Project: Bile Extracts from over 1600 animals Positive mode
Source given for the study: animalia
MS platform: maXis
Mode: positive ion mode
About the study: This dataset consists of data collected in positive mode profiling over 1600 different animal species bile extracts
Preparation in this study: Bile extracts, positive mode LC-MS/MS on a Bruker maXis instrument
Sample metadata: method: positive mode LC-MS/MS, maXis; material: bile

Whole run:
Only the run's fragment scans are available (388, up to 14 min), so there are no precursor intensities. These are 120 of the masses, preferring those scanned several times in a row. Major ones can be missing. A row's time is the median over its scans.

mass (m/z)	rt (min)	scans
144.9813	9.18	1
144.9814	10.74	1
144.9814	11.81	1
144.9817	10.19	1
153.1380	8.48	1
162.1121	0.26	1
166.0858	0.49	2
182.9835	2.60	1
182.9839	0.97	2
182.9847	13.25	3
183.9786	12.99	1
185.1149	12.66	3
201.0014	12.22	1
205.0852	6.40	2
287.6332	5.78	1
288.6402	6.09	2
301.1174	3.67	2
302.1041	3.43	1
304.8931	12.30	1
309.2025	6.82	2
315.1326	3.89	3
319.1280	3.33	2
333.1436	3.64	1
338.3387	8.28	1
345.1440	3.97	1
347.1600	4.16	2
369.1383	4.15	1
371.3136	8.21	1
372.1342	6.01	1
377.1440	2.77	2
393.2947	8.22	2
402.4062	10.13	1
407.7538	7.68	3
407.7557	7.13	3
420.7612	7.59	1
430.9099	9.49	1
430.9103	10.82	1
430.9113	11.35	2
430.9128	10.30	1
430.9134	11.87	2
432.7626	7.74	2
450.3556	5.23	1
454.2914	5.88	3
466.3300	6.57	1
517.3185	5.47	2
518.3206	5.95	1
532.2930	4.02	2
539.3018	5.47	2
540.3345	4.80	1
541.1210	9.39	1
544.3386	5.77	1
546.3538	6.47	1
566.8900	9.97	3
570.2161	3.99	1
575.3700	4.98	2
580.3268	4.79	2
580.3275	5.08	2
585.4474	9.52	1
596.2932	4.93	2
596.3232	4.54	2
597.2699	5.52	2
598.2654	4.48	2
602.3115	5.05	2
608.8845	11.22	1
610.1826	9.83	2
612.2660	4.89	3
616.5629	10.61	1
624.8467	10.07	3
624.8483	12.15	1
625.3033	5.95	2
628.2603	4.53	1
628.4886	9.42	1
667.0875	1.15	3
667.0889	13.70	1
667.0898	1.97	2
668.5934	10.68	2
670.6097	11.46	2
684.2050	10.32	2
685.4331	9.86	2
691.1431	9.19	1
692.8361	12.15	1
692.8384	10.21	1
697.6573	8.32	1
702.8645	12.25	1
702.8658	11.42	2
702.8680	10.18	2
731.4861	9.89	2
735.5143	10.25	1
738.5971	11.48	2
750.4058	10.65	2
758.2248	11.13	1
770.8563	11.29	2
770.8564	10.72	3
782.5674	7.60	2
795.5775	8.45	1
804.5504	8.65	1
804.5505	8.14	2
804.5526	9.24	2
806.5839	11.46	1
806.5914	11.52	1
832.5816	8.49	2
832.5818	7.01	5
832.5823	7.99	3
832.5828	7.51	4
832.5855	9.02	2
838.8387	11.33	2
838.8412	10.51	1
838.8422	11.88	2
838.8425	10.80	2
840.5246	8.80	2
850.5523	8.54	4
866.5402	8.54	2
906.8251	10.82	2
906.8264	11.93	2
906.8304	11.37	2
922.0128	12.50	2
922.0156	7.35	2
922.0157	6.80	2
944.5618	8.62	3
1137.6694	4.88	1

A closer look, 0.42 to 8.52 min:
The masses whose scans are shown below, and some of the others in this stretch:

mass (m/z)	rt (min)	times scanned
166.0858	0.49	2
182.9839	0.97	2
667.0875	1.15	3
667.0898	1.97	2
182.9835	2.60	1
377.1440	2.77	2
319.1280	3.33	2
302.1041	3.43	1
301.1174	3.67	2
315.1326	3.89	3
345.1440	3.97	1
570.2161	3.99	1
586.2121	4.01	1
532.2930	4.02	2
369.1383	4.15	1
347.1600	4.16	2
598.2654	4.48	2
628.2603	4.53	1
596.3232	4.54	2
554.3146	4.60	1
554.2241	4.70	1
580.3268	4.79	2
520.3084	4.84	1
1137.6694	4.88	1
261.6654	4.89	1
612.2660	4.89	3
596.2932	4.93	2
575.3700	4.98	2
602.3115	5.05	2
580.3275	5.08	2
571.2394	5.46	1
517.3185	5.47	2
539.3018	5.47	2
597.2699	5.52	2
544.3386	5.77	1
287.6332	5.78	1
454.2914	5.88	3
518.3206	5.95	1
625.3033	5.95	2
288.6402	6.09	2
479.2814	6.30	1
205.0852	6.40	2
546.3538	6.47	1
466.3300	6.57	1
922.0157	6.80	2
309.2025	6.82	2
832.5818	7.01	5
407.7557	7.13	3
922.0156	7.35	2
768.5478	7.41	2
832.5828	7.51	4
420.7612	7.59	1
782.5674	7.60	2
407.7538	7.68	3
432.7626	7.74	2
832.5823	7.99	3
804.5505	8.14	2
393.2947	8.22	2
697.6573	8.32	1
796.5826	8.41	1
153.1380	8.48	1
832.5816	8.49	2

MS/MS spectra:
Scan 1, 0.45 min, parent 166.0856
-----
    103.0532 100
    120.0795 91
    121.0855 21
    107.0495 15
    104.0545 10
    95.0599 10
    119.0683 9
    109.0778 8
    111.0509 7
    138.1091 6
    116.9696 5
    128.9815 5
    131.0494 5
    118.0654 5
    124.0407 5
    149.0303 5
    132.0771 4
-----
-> Likely formula C9H11NO2 ([M+H]+, ion C9H12NO2+). This scan alone may not settle the call. Estimated probability 0.82.
Chance of each structure for C9H11NO2 [M+H]+: Phenylalanine, NC(Cc1ccccc1)C(=O)O 24%; other 76%
Peak formulas, by exact mass: m/z 103.0532 C8H7+ loss of CH5NO2; m/z 107.0495 C7H7O+ loss of C2H5NO; m/z 118.0654 C8H8N+ loss of CH4O2; m/z 120.0795 C8H10N+ loss of CH2O2; m/z 131.0494 C9H7O+ loss of H2O + NH3

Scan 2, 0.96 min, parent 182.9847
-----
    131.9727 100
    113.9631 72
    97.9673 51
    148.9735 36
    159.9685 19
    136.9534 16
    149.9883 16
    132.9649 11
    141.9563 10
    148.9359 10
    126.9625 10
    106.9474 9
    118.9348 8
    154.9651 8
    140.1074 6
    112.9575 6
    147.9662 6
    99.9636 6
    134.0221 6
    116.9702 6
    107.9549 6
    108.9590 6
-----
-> Likely inorganic or metal-containing ion. Estimated probability 0.80.

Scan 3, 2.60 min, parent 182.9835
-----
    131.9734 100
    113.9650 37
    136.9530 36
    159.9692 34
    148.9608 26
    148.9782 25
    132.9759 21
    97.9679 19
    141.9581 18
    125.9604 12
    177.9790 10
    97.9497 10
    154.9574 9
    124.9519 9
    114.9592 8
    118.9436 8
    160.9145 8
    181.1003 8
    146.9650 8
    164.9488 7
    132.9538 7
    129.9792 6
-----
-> Best ion formula, uncertain: C9H4KO2+. This ion alone may not settle the call. Some main peaks are unassigned, so the spectrum may be mixed.

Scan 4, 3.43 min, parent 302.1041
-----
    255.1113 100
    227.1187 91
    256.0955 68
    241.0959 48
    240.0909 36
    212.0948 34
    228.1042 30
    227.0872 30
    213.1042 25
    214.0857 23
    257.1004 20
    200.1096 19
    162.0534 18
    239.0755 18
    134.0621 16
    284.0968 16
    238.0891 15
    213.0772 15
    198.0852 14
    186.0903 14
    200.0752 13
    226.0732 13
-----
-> Likely metal adduct ion. Estimated probability 0.62.

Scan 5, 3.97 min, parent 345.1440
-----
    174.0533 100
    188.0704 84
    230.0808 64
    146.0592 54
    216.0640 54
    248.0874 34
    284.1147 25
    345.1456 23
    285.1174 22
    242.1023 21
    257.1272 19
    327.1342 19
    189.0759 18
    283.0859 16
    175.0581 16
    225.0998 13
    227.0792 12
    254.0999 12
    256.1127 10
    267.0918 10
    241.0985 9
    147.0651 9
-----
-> Likely formula C18H20N2O5 ([M+H]+, ion C18H21N2O5+). Estimated probability 0.76.
Peak formulas, by exact mass: m/z 146.0592 C9H8NO+; m/z 174.0533 C10H8NO2+; m/z 188.0704 C11H10NO2+; m/z 216.0640 C12H10NO3+; m/z 230.0808 C13H12NO3+; m/z 241.0985 C14H13N2O2+; m/z 242.1023 C11H16NO5+; m/z 254.0999 C12H16NO5+ loss of C6H5N; m/z 257.1272 C15H17N2O2+ loss of C3H4O3; m/z 327.1342 C18H19N2O4+ loss of H2O; m/z 345.1456 precursor

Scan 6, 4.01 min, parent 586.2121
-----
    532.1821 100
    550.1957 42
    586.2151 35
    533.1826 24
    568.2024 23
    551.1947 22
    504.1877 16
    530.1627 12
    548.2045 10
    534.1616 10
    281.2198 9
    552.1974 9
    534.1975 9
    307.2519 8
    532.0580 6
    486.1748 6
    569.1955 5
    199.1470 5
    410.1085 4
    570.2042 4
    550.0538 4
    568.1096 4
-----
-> Tentative formulas, best first: C26H36NO14+ 0.80. If right, neutral C26H35NO14, [M+H]+. Under C26H36NO14+: assigned product ions: 568.2024 C26H34NO13+, 550.1957 C26H32NO12+, 534.1616 C25H28NO12+, 532.1821 C26H30NO11+, 504.1877 C25H30NO10+, 486.1748 C25H28NO9+, 410.1085 C18H20NO10+, 199.1470 C15H19+. Neutral losses: H2O to 568.2024, 2 H2O to 550.1957, 3 H2O to 532.1821.

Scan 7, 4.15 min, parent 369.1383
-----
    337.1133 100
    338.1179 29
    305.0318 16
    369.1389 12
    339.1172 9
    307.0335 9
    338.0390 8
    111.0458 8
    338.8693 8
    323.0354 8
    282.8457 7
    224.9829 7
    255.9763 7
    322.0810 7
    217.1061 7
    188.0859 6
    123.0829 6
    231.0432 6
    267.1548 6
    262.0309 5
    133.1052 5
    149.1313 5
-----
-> Likely formula C18H22N2O5 ([M+Na]+, ion C18H22N2NaO5+). This ion alone may not settle the call. Estimated probability 0.88.
Peak formulas, by exact mass: m/z 337.1133 C17H18N2NaO4+ loss of CH4O; m/z 369.1389 precursor

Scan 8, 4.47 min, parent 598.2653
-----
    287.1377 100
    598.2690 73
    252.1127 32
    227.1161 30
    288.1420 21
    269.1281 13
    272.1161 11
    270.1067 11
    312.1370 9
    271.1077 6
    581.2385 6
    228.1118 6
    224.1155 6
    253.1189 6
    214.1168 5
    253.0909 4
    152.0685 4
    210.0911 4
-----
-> No confident match or formula.

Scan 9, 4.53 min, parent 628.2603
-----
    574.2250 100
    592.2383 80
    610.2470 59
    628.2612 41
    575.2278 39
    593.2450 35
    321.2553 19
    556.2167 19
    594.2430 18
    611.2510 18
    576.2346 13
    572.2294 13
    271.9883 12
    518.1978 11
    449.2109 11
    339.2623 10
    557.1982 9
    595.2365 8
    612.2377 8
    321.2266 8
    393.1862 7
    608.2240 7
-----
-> Neutral losses: H2O to 610.2470, 2 H2O to 592.2383, 3 H2O to 574.2250.

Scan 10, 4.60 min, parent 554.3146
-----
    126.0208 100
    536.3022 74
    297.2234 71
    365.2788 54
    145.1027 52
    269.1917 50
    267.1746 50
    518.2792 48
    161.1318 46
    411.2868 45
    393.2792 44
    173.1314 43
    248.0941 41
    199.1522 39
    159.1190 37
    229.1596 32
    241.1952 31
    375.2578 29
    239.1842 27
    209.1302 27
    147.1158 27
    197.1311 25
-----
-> Best ion formula, uncertain: C29H48NO7S+. Estimated probability 0.89.
Peak formulas, by exact mass: m/z 126.0208 C2H8NO3S+; m/z 147.1158 C11H15+; m/z 159.1190 C9H19S+; m/z 161.1318 C12H17+; m/z 173.1314 C13H17+; m/z 197.1311 C15H17+; m/z 199.1522 C12H23S+; m/z 209.1302 C16H17+; m/z 239.1842 C15H27S+; m/z 241.1952 C18H25+; m/z 248.0941 C10H18NO4S+; m/z 267.1746 C19H23O+; m/z 375.2578 C20H39O4S+; m/z 411.2868 C27H39O3+; m/z 536.3022 C29H46NO6S+ loss of H2O

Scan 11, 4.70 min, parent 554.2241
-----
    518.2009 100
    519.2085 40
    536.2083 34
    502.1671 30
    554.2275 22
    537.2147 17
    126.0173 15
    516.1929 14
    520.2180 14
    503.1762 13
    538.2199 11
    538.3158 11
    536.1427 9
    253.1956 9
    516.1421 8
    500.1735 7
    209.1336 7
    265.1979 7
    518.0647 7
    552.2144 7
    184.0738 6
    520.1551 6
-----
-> Tentative formulas, best first: C26H36NO12+ 0.11. Neutral losses: 2 H2O to 518.2009.

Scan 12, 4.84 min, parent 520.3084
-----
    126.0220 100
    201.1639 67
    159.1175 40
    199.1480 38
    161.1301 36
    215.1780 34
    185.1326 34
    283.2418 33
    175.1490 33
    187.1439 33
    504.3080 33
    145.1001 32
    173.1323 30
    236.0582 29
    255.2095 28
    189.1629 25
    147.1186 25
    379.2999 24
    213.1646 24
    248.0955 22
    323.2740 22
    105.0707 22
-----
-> Best ion formula, uncertain: C29H46NO5S+. This scan alone may not settle the call. Estimated probability 0.73.
Chance of each structure for C29H49NO7S [M+H-2H2O]+: CC(C(=O)CCC(C)C1CCC2C3C(O)CC4CC(O)CCC4(C)C3CCC12C)C(=O)NCCS(=O)(=O)O (in silico) 11%; other 89%
Peak formulas, by exact mass: m/z 105.0707 C8H9+; m/z 126.0220 C2H8NO3S+; m/z 145.1001 C11H13+; m/z 147.1186 C8H19S+; m/z 159.1175 C12H15+; m/z 173.1323 C13H17+; m/z 175.1490 C13H19+; m/z 185.1326 C14H17+; m/z 189.1629 C14H21+; m/z 199.1480 C15H19+; m/z 201.1639 C15H21+; m/z 213.1646 C16H21+; m/z 215.1780 C16H23+; m/z 236.0582 C8H14NO5S+; m/z 248.0955 C10H18NO4S+; m/z 255.2095 C19H27+; m/z 283.2418 C21H31+

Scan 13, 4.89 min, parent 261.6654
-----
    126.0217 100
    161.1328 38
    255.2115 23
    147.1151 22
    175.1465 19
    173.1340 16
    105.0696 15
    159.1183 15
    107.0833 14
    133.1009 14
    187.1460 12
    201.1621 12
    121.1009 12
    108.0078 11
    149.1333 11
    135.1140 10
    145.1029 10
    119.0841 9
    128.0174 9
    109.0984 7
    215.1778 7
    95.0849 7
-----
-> Not annotated.

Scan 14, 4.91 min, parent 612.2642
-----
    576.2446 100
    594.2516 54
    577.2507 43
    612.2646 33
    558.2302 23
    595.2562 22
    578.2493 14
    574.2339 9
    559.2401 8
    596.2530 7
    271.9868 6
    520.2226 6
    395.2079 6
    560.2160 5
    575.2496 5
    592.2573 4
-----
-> Tentative formulas, best first: C33H37F3N3O5+ 0.49; C34H41F2NO5P+ 0.49. Neutral losses: H2O to 594.2516, 2 H2O to 576.2446, 3 H2O to 558.2302.

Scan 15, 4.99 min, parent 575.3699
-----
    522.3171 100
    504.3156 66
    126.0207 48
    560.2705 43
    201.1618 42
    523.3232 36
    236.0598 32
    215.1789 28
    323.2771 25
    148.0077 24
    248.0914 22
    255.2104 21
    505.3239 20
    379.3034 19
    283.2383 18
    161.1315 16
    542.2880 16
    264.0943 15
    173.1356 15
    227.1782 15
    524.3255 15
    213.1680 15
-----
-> Likely formula C29H51NO7S ([M+NH4]+, ion C29H55N2O7S+). Estimated probability 0.96. Class: Steroids and steroid derivatives.
Chance of each structure for C29H51NO7S [M+NH4]+: CC(CCC(O)C(C)C(=O)NCCS(=O)(=O)O)C1CCC2C3C(O)CC4CC(O)CCC4(C)C3CCC12C (in silico) 17%; other 83%
Peak formulas, by exact mass: m/z 126.0207 C2H8NO3S+; m/z 161.1315 C12H17+; m/z 173.1356 C10H21S+; m/z 201.1618 C15H21+; m/z 213.1680 C13H25S+; m/z 215.1789 C16H23+; m/z 227.1782 C17H23+; m/z 236.0598 C8H14NO5S+; m/z 248.0914 C13H14NO4+; m/z 255.2104 C19H27+; m/z 283.2383 C16H31N2O2+; m/z 323.2771 C21H39S+; m/z 504.3156 C29H46NO4S+

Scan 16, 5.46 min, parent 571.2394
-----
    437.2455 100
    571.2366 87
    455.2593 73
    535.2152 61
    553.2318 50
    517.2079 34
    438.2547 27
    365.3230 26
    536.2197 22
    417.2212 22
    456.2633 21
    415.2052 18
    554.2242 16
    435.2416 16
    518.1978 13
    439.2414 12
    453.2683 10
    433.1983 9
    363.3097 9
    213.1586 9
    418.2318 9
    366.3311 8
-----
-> Neutral losses: H2O to 553.2318, 2 H2O to 535.2152, 3 H2O to 517.2079.

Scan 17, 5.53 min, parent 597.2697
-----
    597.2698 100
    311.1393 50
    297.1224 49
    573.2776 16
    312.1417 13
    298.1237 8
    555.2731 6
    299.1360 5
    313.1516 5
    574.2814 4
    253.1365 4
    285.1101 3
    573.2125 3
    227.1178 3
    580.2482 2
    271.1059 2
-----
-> Likely formula C34H36N4O6 ([M+H]+, ion C34H37N4O6+). Estimated probability 0.87. Class: Tetrapyrroles and derivatives.
Chance of each structure for C34H36N4O6 [M+H]+: C=CC1=C(C)C(C=c2[nH]c(=Cc3[nH]c(C=C4NC(=O)C(C)=C4C=C)c(C)c3CCC(=O)O)c(CCC(=O)OC)c2C)=NC1=O (in silico) 5%; C=CC1=C(C)C(C=c2[nH]c(=Cc3[nH]c(C=C4NC(=O)C(C)=C4C=C)c(C)c3CCC(=O)OC)c(CCC(=O)O)c2C)=NC1=O (in silico) 5%; other 90%
Peak formulas, by exact mass: m/z 227.1178 C14H15N2O+; m/z 297.1224 C17H17N2O3+; m/z 311.1393 C18H19N2O3+; m/z 580.2482 C34H34N3O6+ loss of NH3; m/z 597.2698 precursor

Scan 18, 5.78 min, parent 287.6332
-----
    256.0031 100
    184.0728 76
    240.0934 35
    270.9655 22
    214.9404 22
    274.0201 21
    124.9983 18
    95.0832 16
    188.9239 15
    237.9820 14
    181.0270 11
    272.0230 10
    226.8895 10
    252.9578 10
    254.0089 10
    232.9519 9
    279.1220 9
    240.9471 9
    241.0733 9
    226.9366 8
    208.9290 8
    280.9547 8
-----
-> Unassigned.

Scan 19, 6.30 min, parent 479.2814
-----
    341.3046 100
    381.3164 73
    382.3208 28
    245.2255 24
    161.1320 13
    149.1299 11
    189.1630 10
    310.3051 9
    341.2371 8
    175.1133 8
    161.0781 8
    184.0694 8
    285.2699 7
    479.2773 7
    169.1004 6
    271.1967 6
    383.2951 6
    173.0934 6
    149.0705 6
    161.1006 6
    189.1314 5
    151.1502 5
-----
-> Best ion formula, uncertain: C27H43O5S+. This ion alone may not settle the call. Estimated probability 0.55.
Peak formulas, by exact mass: m/z 161.1006 C8H17OS+; m/z 161.1320 C12H17+; m/z 169.1004 C13H13+; m/z 175.1133 C9H19OS+; m/z 189.1314 C10H21OS+; m/z 189.1630 C14H21+; m/z 245.2255 C18H29+; m/z 381.3164 C27H41O+ loss of H2O4S; m/z 479.2773 precursor

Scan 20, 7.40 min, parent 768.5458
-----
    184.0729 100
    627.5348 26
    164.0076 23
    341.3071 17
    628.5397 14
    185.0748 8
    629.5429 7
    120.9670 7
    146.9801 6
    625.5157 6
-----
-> Likely formula C43H78NO8P ([M+H]+, ion C43H79NO8P+). Estimated probability 0.96. Class: Glycerophospholipids.
Peak formulas, by exact mass: m/z 120.9670 C2H2O4P+; m/z 184.0729 C5H15NO4P+; m/z 627.5348 C41H71O4+; m/z 628.5397 C37H75NO4P+

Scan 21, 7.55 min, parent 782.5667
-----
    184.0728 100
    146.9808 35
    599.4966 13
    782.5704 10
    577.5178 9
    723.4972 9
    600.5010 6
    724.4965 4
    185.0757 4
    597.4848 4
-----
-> The ion is C42H82NNaO8P+. Estimated probability 0.97. Class: Glycerophospholipids.
Peak formulas, by exact mass: m/z 146.9808 C2H5NaO4P+; m/z 723.4972 C39H73NaO8P+ loss of C3H9N; m/z 782.5704 precursor

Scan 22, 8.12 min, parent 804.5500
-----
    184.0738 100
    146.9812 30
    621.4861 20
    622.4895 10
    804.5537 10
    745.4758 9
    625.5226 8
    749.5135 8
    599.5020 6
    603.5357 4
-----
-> The ion is C44H80NNaO8P+. Estimated probability 0.98. Class: Glycerophospholipids.
Peak formulas, by exact mass: m/z 146.9812 C2H5NaO4P+; m/z 745.4758 C41H71NaO8P+ loss of C3H9N; m/z 804.5537 precursor

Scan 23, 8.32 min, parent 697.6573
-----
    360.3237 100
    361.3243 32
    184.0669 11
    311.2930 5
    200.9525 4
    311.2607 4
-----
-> The ion is C44H86N2NaO2+. This ion alone may not settle the call. Estimated probability 0.94.
Peak formulas, by exact mass: m/z 311.2930 C20H39O2+

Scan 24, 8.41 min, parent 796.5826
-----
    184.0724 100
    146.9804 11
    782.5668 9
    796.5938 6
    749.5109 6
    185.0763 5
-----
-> Best ion formula, uncertain: C45H83NO8P+.
Peak formulas, by exact mass: m/z 184.0724 C5H15NO4P+; m/z 782.5668 C44H81NO8P+ loss of CH2

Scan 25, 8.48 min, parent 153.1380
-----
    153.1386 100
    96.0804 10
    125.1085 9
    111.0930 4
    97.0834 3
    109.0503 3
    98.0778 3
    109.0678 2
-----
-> The ion is C9H17N2+. Estimated probability 1.00. Class: Azepanes.
Peak formulas, by exact mass: m/z 96.0804 C6H10N+ loss of C3H7N; m/z 111.0930 C6H11N2+ loss of C3H6; m/z 125.1085 C7H13N2+ loss of C2H4; m/z 153.1386 precursor

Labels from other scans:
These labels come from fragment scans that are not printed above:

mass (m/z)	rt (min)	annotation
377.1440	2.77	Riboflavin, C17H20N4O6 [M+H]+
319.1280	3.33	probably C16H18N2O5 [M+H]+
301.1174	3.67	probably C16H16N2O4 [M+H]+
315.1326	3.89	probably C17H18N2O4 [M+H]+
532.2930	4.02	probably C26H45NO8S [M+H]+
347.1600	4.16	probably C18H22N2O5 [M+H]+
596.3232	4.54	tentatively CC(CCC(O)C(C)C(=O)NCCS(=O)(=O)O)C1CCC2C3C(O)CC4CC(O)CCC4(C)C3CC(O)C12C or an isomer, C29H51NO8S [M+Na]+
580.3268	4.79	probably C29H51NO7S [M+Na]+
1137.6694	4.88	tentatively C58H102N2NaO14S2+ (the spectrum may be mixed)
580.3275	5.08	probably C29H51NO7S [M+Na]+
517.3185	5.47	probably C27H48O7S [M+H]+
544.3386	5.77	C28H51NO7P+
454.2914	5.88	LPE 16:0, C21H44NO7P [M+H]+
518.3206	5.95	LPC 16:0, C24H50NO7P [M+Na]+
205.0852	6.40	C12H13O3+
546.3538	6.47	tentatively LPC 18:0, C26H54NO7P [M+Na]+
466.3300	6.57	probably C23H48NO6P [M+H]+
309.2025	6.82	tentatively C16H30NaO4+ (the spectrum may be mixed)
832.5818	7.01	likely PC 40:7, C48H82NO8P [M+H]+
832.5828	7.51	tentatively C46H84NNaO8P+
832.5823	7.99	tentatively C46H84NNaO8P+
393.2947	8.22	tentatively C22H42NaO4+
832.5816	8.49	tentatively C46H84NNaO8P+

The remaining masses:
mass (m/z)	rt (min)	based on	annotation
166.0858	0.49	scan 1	probably C9H11NO2 [M+H]+
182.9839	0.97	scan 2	probably an inorganic or metal-containing ion
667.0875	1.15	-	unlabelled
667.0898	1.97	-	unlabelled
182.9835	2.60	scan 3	tentatively C9H4KO2+ (the spectrum may be mixed)
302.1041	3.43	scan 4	probably a metal adduct ion
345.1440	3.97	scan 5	probably C18H20N2O5 [M+H]+
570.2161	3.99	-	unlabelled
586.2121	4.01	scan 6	unlabelled
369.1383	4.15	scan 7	probably C18H22N2O5 [M+Na]+
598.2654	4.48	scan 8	unlabelled
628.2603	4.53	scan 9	unlabelled
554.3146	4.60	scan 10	tentatively C29H48NO7S+
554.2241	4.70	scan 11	unlabelled
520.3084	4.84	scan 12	tentatively C29H46NO5S+
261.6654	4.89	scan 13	unlabelled
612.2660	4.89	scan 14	unlabelled
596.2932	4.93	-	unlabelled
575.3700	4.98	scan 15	probably C29H51NO7S [M+NH4]+
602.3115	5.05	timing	probably [M+2Na-H]+ of the molecule that gives 575.3700 (C29H51NO7S)
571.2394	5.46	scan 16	unlabelled
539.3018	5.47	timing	probably [M+Na]+ of the molecule that gives 517.3185 (C27H48O7S)
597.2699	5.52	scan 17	probably C34H36N4O6 [M+H]+
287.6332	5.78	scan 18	unlabelled
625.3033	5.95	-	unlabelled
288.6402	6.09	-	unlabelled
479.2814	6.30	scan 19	tentatively C27H43O5S+
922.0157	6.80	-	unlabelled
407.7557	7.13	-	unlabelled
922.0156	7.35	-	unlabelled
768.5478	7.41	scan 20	probably C43H78NO8P [M+H]+
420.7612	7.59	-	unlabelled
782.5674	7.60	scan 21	C42H82NNaO8P+
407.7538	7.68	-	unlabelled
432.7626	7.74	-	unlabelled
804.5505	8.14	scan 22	C44H80NNaO8P+
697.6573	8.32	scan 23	probably C44H86N2NaO2+
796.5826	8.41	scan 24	tentatively C45H83NO8P+
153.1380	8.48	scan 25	C9H17N2+

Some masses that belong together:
- At 4.98 min, 2 masses probably come from one molecule, C29H51NO7S: 575.3700 [M+NH4]+ and 602.3115 [M+2Na-H]+.
- At 5.47 min, 2 masses probably come from one molecule, C27H48O7S: 517.3185 [M+H]+ and 539.3018 [M+Na]+.